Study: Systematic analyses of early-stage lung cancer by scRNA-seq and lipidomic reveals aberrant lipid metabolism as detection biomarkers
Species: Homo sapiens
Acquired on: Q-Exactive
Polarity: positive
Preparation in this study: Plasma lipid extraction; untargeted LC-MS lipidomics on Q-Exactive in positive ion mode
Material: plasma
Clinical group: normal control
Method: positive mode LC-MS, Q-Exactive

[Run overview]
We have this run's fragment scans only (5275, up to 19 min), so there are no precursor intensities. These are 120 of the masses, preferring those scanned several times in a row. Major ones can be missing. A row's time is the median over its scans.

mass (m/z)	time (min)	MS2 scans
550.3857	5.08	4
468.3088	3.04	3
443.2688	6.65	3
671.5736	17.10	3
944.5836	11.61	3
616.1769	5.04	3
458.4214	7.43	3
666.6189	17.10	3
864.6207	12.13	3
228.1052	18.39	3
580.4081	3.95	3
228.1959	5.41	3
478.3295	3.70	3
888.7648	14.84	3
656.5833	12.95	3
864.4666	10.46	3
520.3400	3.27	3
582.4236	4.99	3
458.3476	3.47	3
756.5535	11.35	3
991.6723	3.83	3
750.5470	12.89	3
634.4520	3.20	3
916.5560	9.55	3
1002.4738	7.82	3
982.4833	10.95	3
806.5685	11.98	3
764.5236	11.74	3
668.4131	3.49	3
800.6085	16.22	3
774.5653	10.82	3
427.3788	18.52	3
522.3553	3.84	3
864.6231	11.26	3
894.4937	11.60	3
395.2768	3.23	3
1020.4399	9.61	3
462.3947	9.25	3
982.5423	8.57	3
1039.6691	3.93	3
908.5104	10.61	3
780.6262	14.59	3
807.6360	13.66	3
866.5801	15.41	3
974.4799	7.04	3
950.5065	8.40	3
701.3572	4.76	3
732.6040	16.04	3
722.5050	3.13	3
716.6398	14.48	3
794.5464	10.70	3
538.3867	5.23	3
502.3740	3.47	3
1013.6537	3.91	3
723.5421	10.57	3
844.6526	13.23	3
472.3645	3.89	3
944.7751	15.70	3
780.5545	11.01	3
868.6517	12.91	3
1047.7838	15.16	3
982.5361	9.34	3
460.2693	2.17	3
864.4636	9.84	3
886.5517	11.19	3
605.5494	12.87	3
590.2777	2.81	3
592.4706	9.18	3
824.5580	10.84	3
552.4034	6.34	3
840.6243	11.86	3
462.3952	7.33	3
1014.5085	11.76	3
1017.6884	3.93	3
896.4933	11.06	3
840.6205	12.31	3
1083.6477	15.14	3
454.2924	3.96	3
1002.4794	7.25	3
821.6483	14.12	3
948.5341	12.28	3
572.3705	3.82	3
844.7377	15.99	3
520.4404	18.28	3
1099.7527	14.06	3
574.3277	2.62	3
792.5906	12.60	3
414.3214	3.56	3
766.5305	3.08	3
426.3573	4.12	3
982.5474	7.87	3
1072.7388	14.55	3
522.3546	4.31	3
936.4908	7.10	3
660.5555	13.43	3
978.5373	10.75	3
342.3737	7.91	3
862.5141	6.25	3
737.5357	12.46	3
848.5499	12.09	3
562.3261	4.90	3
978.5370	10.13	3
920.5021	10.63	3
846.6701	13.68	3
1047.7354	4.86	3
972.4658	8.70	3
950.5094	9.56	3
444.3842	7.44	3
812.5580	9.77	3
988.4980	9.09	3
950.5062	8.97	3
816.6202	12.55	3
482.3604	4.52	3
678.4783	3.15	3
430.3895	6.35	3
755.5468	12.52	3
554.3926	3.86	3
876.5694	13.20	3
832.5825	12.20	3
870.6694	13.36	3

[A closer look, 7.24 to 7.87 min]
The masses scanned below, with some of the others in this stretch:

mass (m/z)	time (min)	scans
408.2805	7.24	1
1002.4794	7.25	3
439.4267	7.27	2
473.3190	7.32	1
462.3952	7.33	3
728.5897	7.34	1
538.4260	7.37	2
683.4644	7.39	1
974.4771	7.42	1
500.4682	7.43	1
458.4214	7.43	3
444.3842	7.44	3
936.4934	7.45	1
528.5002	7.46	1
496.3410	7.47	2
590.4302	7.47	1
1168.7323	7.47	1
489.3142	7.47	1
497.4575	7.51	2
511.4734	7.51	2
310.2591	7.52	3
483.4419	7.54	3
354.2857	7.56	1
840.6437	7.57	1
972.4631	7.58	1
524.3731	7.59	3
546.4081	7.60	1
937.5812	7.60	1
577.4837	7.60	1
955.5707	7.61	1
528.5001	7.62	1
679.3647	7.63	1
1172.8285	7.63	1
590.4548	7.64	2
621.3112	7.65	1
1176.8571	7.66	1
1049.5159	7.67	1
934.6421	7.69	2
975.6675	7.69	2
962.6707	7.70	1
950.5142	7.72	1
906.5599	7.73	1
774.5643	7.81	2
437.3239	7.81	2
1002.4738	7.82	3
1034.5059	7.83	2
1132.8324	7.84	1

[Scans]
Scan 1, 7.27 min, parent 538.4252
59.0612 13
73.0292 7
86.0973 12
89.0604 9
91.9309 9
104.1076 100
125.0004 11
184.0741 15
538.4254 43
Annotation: Ion formula C28H61NO6P+; adduct and structure open. (p = 1.00).
Fragment ions:
- 73.0292 C3H5O2+
- 86.0973 C5H12N+
- 104.1076 C5H14NO+
- 125.0004 C2H6O4P+
- 184.0741 C5H15NO4P+
- 538.4254 precursor

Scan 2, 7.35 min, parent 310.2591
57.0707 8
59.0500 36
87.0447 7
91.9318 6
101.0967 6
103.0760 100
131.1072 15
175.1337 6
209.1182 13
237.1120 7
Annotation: C15H36NO5+; most likely C15H32O5 as [M+NH4]+. No structure assigned. (p = 0.97). Likely class: Organooxygen compounds.
Ranked candidates for C15H32O5 [M+NH4]+:
- CCCCOCCOCCOCOCCOCCCC (in silico) 0.19
- other 0.81
Fragment ions:
- 57.0707 C4H9+
- 59.0500 C3H7O+
- 87.0447 C4H7O2+
- 101.0967 C6H13O+
- 103.0760 C5H11O2+
- 131.1072 C7H15O2+

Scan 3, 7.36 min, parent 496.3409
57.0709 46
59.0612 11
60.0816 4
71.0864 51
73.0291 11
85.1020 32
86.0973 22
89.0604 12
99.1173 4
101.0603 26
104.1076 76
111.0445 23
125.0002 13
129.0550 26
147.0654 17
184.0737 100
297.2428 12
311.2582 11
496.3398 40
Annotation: Lipid: LPC 16:0 (C24H50NO7P, [M+H]+). The spectrum gives chain length, not branching or attachment site.
Fragment ions:
- 57.0709 C4H9+
- 60.0816 C3H10N+
- 71.0864 C5H11+
- 73.0291 C3H5O2+
- 85.1020 C6H13+
- 86.0973 C5H12N+
- 99.1173 C7H15+
- 101.0603 C5H9O2+
- 104.1076 C5H14NO+
- 111.0445 C6H7O2+
- 125.0002 C2H6O4P+
- 129.0550 C6H9O3+
- 147.0654 C6H11O4+
- 184.0737 C5H15NO4P+
- 297.2428 C18H33O3+
- 311.2582 C19H35O3+
- 496.3398 precursor

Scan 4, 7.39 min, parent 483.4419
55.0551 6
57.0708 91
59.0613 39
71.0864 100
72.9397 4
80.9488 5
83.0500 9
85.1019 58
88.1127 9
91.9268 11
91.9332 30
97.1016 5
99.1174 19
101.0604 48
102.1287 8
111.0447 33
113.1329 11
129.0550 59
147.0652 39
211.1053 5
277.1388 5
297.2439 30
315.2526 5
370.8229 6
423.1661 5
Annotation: C30H59O4+; most likely C30H58O4 as [M+H]+. No structure assigned. (p = 0.97). Likely class: Fatty Acyls.
Ranked candidates for C30H58O4 [M+H]+:
- bis(10-methylundecyl) hexanedioate, CC(C)CCCCCCCCCOC(=O)CCCCC(=O)OCCCCCCCCCC(C)C 0.24
- didodecyl hexanedioate, CCCCCCCCCCCCOC(=O)CCCCC(=O)OCCCCCCCCCCCC 0.09
- bis(2-ethyldecyl) hexanedioate, CCCCCCCCC(CC)COC(=O)CCCCC(=O)OCC(CC)CCCCCCCC 0.05
- bis(2-butyloctyl) hexanedioate, CCCCCCC(CCCC)COC(=O)CCCCC(=O)OCC(CCCC)CCCCCC 0.04
- other 0.58
Fragment ions:
- 55.0551 C4H7+
- 57.0708 C4H9+
- 71.0864 C5H11+
- 83.0500 C5H7O+
- 85.1019 C6H13+
- 97.1016 C7H13+
- 99.1174 C7H15+
- 101.0604 C5H9O2+
- 111.0447 C6H7O2+
- 113.1329 C8H17+
- 129.0550 C6H9O3+
- 147.0652 C6H11O4+
- 297.2439 C18H33O3+
- 315.2526 C18H35O4+

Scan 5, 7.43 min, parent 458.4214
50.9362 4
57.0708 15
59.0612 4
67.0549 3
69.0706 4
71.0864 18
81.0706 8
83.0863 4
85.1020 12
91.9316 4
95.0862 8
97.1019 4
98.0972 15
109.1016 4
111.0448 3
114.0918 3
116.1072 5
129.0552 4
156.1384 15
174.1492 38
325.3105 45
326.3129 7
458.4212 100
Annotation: Ion formula C27H56NO4+; adduct and structure open. (p = 0.98). Likely class: Fatty Acyls.
Fragment ions:
- 57.0708 C4H9+
- 67.0549 C5H7+
- 69.0706 C5H9+
- 71.0864 C5H11+
- 81.0706 C6H9+
- 83.0863 C6H11+
- 85.1020 C6H13+
- 95.0862 C7H11+
- 97.1019 C7H13+
- 98.0972 C6H12N+
- 109.1016 C8H13+
- 111.0448 C6H7O2+
- 114.0918 C6H12NO+
- 116.1072 C6H14NO+
- 129.0552 C6H9O3+
- 156.1384 C9H18NO+
- 174.1492 C9H20NO2+
- 325.3105 C21H41O2+
- 458.4212 precursor

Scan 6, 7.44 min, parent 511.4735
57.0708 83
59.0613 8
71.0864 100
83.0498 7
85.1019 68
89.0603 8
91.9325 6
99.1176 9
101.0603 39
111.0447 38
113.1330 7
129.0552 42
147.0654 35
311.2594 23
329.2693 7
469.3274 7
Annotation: Ion formula C32H63O4+; adduct and structure open. (p = 0.99). Likely class: Fatty Acyls.
Fragment ions:
- 57.0708 C4H9+
- 71.0864 C5H11+
- 83.0498 C5H7O+
- 85.1019 C6H13+
- 99.1176 C7H15+
- 101.0603 C5H9O2+
- 111.0447 C6H7O2+
- 113.1330 C8H17+
- 129.0552 C6H9O3+
- 147.0654 C6H11O4+
- 311.2594 C19H35O3+
- 329.2693 C19H37O4+

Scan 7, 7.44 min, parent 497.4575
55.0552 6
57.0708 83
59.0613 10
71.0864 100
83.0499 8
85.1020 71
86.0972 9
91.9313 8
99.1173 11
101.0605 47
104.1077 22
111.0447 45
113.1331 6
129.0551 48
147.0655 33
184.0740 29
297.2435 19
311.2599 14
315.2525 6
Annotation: Ion formula C31H61O4+; adduct and structure open. (p = 0.99). Likely class: Fatty Acyls.
Fragment ions:
- 55.0552 C4H7+
- 57.0708 C4H9+
- 71.0864 C5H11+
- 83.0499 C5H7O+
- 85.1020 C6H13+
- 99.1173 C7H15+
- 101.0605 C5H9O2+
- 111.0447 C6H7O2+
- 113.1331 C8H17+
- 129.0551 C6H9O3+
- 147.0655 C6H11O4+
- 297.2435 C18H33O3+
- 311.2599 C19H35O3+
- 315.2525 C18H35O4+

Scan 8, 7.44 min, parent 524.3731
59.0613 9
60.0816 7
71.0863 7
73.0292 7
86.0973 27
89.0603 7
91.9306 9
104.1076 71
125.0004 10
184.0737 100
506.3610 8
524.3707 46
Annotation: [M+H]+ of LPC 18:0, C26H54NO7P (rule-based lipid annotation).
Fragment ions:
- 60.0816 C3H10N+
- 71.0863 C5H11+
- 73.0292 C3H5O2+
- 86.0973 C5H12N+
- 104.1076 C5H14NO+
- 125.0004 C2H6O4P+
- 184.0737 C5H15NO4P+
- 506.3610 C26H53NO6P+
- 524.3707 precursor

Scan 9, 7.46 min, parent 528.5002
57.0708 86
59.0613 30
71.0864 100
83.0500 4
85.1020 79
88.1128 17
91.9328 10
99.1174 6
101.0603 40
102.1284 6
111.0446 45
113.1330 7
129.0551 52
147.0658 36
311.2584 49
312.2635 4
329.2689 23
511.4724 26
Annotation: C32H66NO4+; most likely C32H62O4 as [M+NH4]+. No structure assigned. (p = 0.99). Likely class: Fatty Acyls.
Ranked candidates for C32H62O4 [M+NH4]+:
- bis(11-methyldodecyl) hexanedioate, CC(C)CCCCCCCCCCOC(=O)CCCCC(=O)OCCCCCCCCCCC(C)C 0.23
- ditridecyl hexanedioate, CCCCCCCCCCCCCOC(=O)CCCCC(=O)OCCCCCCCCCCCCC 0.06
- bis(3-butylnonyl) hexanedioate, CCCCCCC(CCCC)CCOC(=O)CCCCC(=O)OCCC(CCCC)CCCCCC 0.05
- other 0.66
Fragment ions:
- 57.0708 C4H9+
- 71.0864 C5H11+
- 83.0500 C5H7O+
- 85.1020 C6H13+
- 99.1174 C7H15+
- 101.0603 C5H9O2+
- 111.0446 C6H7O2+
- 113.1330 C8H17+
- 129.0551 C6H9O3+
- 147.0658 C6H11O4+
- 329.2689 C19H37O4+
- 511.4724 C32H63O4+

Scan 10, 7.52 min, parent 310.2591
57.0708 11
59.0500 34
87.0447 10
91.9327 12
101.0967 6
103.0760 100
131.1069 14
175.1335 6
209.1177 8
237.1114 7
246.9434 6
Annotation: C15H36NO5+; most likely C15H32O5 as [M+NH4]+. No structure assigned. (p = 0.97). Likely class: Organooxygen compounds.
Ranked candidates for C15H32O5 [M+NH4]+:
- CCCCOCCOCCOCOCCOCCCC (in silico) 0.19
- other 0.81
Fragment ions:
- 57.0708 C4H9+
- 59.0500 C3H7O+
- 87.0447 C4H7O2+
- 101.0967 C6H13O+
- 103.0760 C5H11O2+
- 131.1069 C7H15O2+

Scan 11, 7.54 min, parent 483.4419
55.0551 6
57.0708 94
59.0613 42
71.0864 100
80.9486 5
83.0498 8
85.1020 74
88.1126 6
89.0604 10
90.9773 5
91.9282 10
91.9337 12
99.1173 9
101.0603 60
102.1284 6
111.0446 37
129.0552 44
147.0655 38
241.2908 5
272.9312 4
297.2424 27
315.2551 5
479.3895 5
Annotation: C30H59O4+; most likely C30H58O4 as [M+H]+. No structure assigned. (p = 0.98). Likely class: Fatty Acyls.
Ranked candidates for C30H58O4 [M+H]+:
- bis(10-methylundecyl) hexanedioate, CC(C)CCCCCCCCCOC(=O)CCCCC(=O)OCCCCCCCCCC(C)C 0.24
- didodecyl hexanedioate, CCCCCCCCCCCCOC(=O)CCCCC(=O)OCCCCCCCCCCCC 0.09
- bis(2-ethyldecyl) hexanedioate, CCCCCCCCC(CC)COC(=O)CCCCC(=O)OCC(CC)CCCCCCCC 0.05
- bis(2-butyloctyl) hexanedioate, CCCCCCC(CCCC)COC(=O)CCCCC(=O)OCC(CCCC)CCCCCC 0.04
- other 0.58
Fragment ions:
- 55.0551 C4H7+
- 57.0708 C4H9+
- 71.0864 C5H11+
- 83.0498 C5H7O+
- 85.1020 C6H13+
- 99.1173 C7H15+
- 101.0603 C5H9O2+
- 111.0446 C6H7O2+
- 129.0552 C6H9O3+
- 147.0655 C6H11O4+
- 241.2908 C17H37+
- 297.2424 C18H33O3+
- 315.2551 C18H35O4+

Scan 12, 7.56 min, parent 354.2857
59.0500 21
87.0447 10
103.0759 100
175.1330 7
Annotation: C17H40NO6+; most likely C17H36O6 as [M+NH4]+. No structure assigned. (p = 0.95). Likely class: Organooxygen compounds.
Ranked candidates for C17H36O6 [M+NH4]+:
- CCCCOCCOCCOCOCCOCCOCCCC 0.42
- other 0.58
Fragment ions:
- 59.0500 C3H7O+
- 87.0447 C4H7O2+
- 103.0759 C5H11O2+
- 175.1330 C9H19O3+

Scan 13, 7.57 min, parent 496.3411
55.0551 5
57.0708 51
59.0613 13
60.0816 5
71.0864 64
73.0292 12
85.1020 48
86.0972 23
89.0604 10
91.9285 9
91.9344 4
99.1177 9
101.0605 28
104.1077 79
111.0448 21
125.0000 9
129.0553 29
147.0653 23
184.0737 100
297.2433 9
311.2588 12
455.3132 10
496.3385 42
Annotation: LPC 16:0, C24H50NO7P, [M+H]+; lysophosphatidylcholine by its class-specific fragments.
Fragment ions:
- 55.0551 C4H7+
- 57.0708 C4H9+
- 60.0816 C3H10N+
- 71.0864 C5H11+
- 73.0292 C3H5O2+
- 85.1020 C6H13+
- 86.0972 C5H12N+
- 99.1177 C7H15+
- 101.0605 C5H9O2+
- 104.1077 C5H14NO+
- 111.0448 C6H7O2+
- 125.0000 C2H6O4P+
- 129.0553 C6H9O3+
- 147.0653 C6H11O4+
- 184.0737 C5H15NO4P+
- 297.2433 C18H33O3+
- 311.2588 C19H35O3+
- 455.3132 C22H48O7P+
- 496.3385 precursor

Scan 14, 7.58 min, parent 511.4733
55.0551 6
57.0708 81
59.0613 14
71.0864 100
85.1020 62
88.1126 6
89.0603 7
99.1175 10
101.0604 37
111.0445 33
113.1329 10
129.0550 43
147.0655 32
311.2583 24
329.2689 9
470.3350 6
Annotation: Ion formula C32H63O4+; adduct and structure open. (p = 0.99). Likely class: Fatty Acyls.
Fragment ions:
- 55.0551 C4H7+
- 57.0708 C4H9+
- 71.0864 C5H11+
- 85.1020 C6H13+
- 99.1175 C7H15+
- 101.0604 C5H9O2+
- 111.0445 C6H7O2+
- 113.1329 C8H17+
- 129.0550 C6H9O3+
- 147.0655 C6H11O4+
- 311.2583 C19H35O3+
- 329.2689 C19H37O4+

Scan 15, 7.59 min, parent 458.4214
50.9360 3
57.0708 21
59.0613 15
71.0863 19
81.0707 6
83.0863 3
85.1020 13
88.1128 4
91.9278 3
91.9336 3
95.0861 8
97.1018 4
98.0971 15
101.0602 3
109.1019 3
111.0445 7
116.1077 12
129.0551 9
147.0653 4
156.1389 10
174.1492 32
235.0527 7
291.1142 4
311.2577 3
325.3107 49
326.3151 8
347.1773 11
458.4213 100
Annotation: Ion formula C27H56NO4+; adduct and structure open. (p = 0.98). Likely class: Fatty Acyls.
Fragment ions:
- 57.0708 C4H9+
- 71.0863 C5H11+
- 81.0707 C6H9+
- 83.0863 C6H11+
- 85.1020 C6H13+
- 88.1128 C5H14N+
- 95.0861 C7H11+
- 97.1018 C7H13+
- 98.0971 C6H12N+
- 101.0602 C5H9O2+
- 109.1019 C8H13+
- 111.0445 C6H7O2+
- 116.1077 C6H14NO+
- 129.0551 C6H9O3+
- 147.0653 C6H11O4+
- 156.1389 C9H18NO+
- 174.1492 C9H20NO2+
- 325.3107 C21H41O2+
- 458.4213 precursor

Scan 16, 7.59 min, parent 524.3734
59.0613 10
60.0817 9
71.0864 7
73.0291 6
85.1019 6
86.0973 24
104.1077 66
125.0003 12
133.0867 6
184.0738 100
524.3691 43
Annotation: [M+H]+ of LPC 18:0, C26H54NO7P (rule-based lipid annotation).
Fragment ions:
- 60.0817 C3H10N+
- 71.0864 C5H11+
- 73.0291 C3H5O2+
- 85.1019 C6H13+
- 86.0973 C5H12N+
- 104.1077 C5H14NO+
- 125.0003 C2H6O4P+
- 184.0738 C5H15NO4P+
- 524.3691 precursor

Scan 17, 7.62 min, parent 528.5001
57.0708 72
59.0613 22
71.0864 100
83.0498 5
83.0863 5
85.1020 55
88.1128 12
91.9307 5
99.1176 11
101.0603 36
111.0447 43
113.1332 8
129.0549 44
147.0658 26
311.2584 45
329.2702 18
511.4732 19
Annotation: C32H66NO4+; most likely C32H62O4 as [M+NH4]+. No structure assigned. (p = 0.99). Likely class: Fatty Acyls.
Ranked candidates for C32H62O4 [M+NH4]+:
- bis(11-methyldodecyl) hexanedioate, CC(C)CCCCCCCCCCOC(=O)CCCCC(=O)OCCCCCCCCCCC(C)C 0.23
- ditridecyl hexanedioate, CCCCCCCCCCCCCOC(=O)CCCCC(=O)OCCCCCCCCCCCCC 0.06
- bis(3-butylnonyl) hexanedioate, CCCCCCC(CCCC)CCOC(=O)CCCCC(=O)OCCC(CCCC)CCCCCC 0.05
- other 0.66
Fragment ions:
- 57.0708 C4H9+
- 71.0864 C5H11+
- 83.0498 C5H7O+
- 83.0863 C6H11+
- 85.1020 C6H13+
- 99.1176 C7H15+
- 101.0603 C5H9O2+
- 111.0447 C6H7O2+
- 113.1332 C8H17+
- 129.0549 C6H9O3+
- 147.0658 C6H11O4+
- 329.2702 C19H37O4+
- 511.4732 C32H63O4+

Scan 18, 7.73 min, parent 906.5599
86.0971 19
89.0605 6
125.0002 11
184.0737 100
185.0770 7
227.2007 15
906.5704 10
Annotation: Fragments with one fitting formula: 89.0605 C4H9O2+, 86.0971 C5H12N+. No confident formula. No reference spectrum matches.

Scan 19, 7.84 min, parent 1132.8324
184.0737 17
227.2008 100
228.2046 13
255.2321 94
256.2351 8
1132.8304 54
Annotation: Ion formula probably C58H118NO19+. (p = 0.54).
Ranked candidates for C58H114O19 [M+NH4]+:
- CCCCCCCCCCCCCC(=O)OCCOCCOCCOCCOCCOCCOCCOCCOCCOCCOCCOCCOCCOCCOCCOCCOC(=O)CCCCCCCCCCC (in silico) 0.16
- other 0.84
Fragment ions:
- 227.2008 C14H27O2+
- 255.2321 C16H31O2+
- 1132.8304 precursor

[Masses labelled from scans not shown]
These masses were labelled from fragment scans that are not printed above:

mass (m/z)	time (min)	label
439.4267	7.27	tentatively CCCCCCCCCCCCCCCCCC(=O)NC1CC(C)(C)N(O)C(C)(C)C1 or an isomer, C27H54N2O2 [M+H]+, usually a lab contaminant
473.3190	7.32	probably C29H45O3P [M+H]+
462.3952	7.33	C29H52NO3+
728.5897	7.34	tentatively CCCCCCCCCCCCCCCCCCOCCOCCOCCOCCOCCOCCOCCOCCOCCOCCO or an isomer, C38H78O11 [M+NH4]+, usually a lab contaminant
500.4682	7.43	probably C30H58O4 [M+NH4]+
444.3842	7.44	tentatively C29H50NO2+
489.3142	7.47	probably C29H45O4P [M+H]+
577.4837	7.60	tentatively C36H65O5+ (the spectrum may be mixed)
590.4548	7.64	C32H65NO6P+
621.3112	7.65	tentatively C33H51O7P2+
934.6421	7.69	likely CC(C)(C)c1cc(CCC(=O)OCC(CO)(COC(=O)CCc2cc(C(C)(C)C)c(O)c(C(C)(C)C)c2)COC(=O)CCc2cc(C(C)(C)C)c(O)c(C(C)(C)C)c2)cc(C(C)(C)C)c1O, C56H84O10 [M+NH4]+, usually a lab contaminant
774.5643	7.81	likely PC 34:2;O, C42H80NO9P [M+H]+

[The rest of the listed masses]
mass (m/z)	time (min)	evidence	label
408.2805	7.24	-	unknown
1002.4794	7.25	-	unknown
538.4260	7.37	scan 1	C28H61NO6P+
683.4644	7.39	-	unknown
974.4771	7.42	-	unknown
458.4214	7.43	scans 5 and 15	C27H56NO4+
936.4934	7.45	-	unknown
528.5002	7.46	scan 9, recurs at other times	probably C32H62O4 [M+NH4]+ (perhaps background, or a peak's tail)
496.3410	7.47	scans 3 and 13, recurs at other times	LPC 16:0, C24H50NO7P [M+H]+ (perhaps background, or a peak's tail)
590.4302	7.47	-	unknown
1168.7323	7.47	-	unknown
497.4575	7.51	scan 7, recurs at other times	C31H61O4+ (perhaps background, or a peak's tail)
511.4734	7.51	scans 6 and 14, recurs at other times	C32H63O4+ (perhaps background, or a peak's tail)
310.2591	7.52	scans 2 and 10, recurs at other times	probably C15H32O5 [M+NH4]+ (perhaps background, or a peak's tail)
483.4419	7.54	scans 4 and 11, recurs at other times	probably C30H58O4 [M+H]+ (perhaps background, or a peak's tail)
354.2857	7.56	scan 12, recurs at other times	probably C17H36O6 [M+NH4]+ (perhaps background, or a peak's tail)
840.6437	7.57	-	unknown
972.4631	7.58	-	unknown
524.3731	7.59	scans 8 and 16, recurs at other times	LPC 18:0, C26H54NO7P [M+H]+ (perhaps background, or a peak's tail)
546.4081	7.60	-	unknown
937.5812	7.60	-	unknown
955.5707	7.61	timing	probably [M+K]+ of the molecule that gives 934.6421 (C56H84O10), usually a lab contaminant
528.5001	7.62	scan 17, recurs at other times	probably C32H62O4 [M+NH4]+ (perhaps background, or a peak's tail)
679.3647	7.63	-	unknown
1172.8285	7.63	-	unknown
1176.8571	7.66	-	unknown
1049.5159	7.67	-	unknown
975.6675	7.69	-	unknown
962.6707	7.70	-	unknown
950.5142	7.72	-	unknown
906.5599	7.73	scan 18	unknown
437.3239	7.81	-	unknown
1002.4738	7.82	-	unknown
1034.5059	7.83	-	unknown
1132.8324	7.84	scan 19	tentatively C58H118NO19+

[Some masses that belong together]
- At 7.69 min, 2 masses probably come from one molecule, likely CC(C)(C)c1cc(CCC(=O)OCC(CO)(COC(=O)CCc2cc(C(C)(C)C)c(O)c(C(C)(C)C)c2)COC(=O)CCc2cc(C(C)(C)C)c(O)c(C(C)(C)C)c2)cc(C(C)(C)C)c1O (C56H84O10), usually a lab contaminant: 934.6421 [M+NH4]+ and 955.5707 [M+K]+.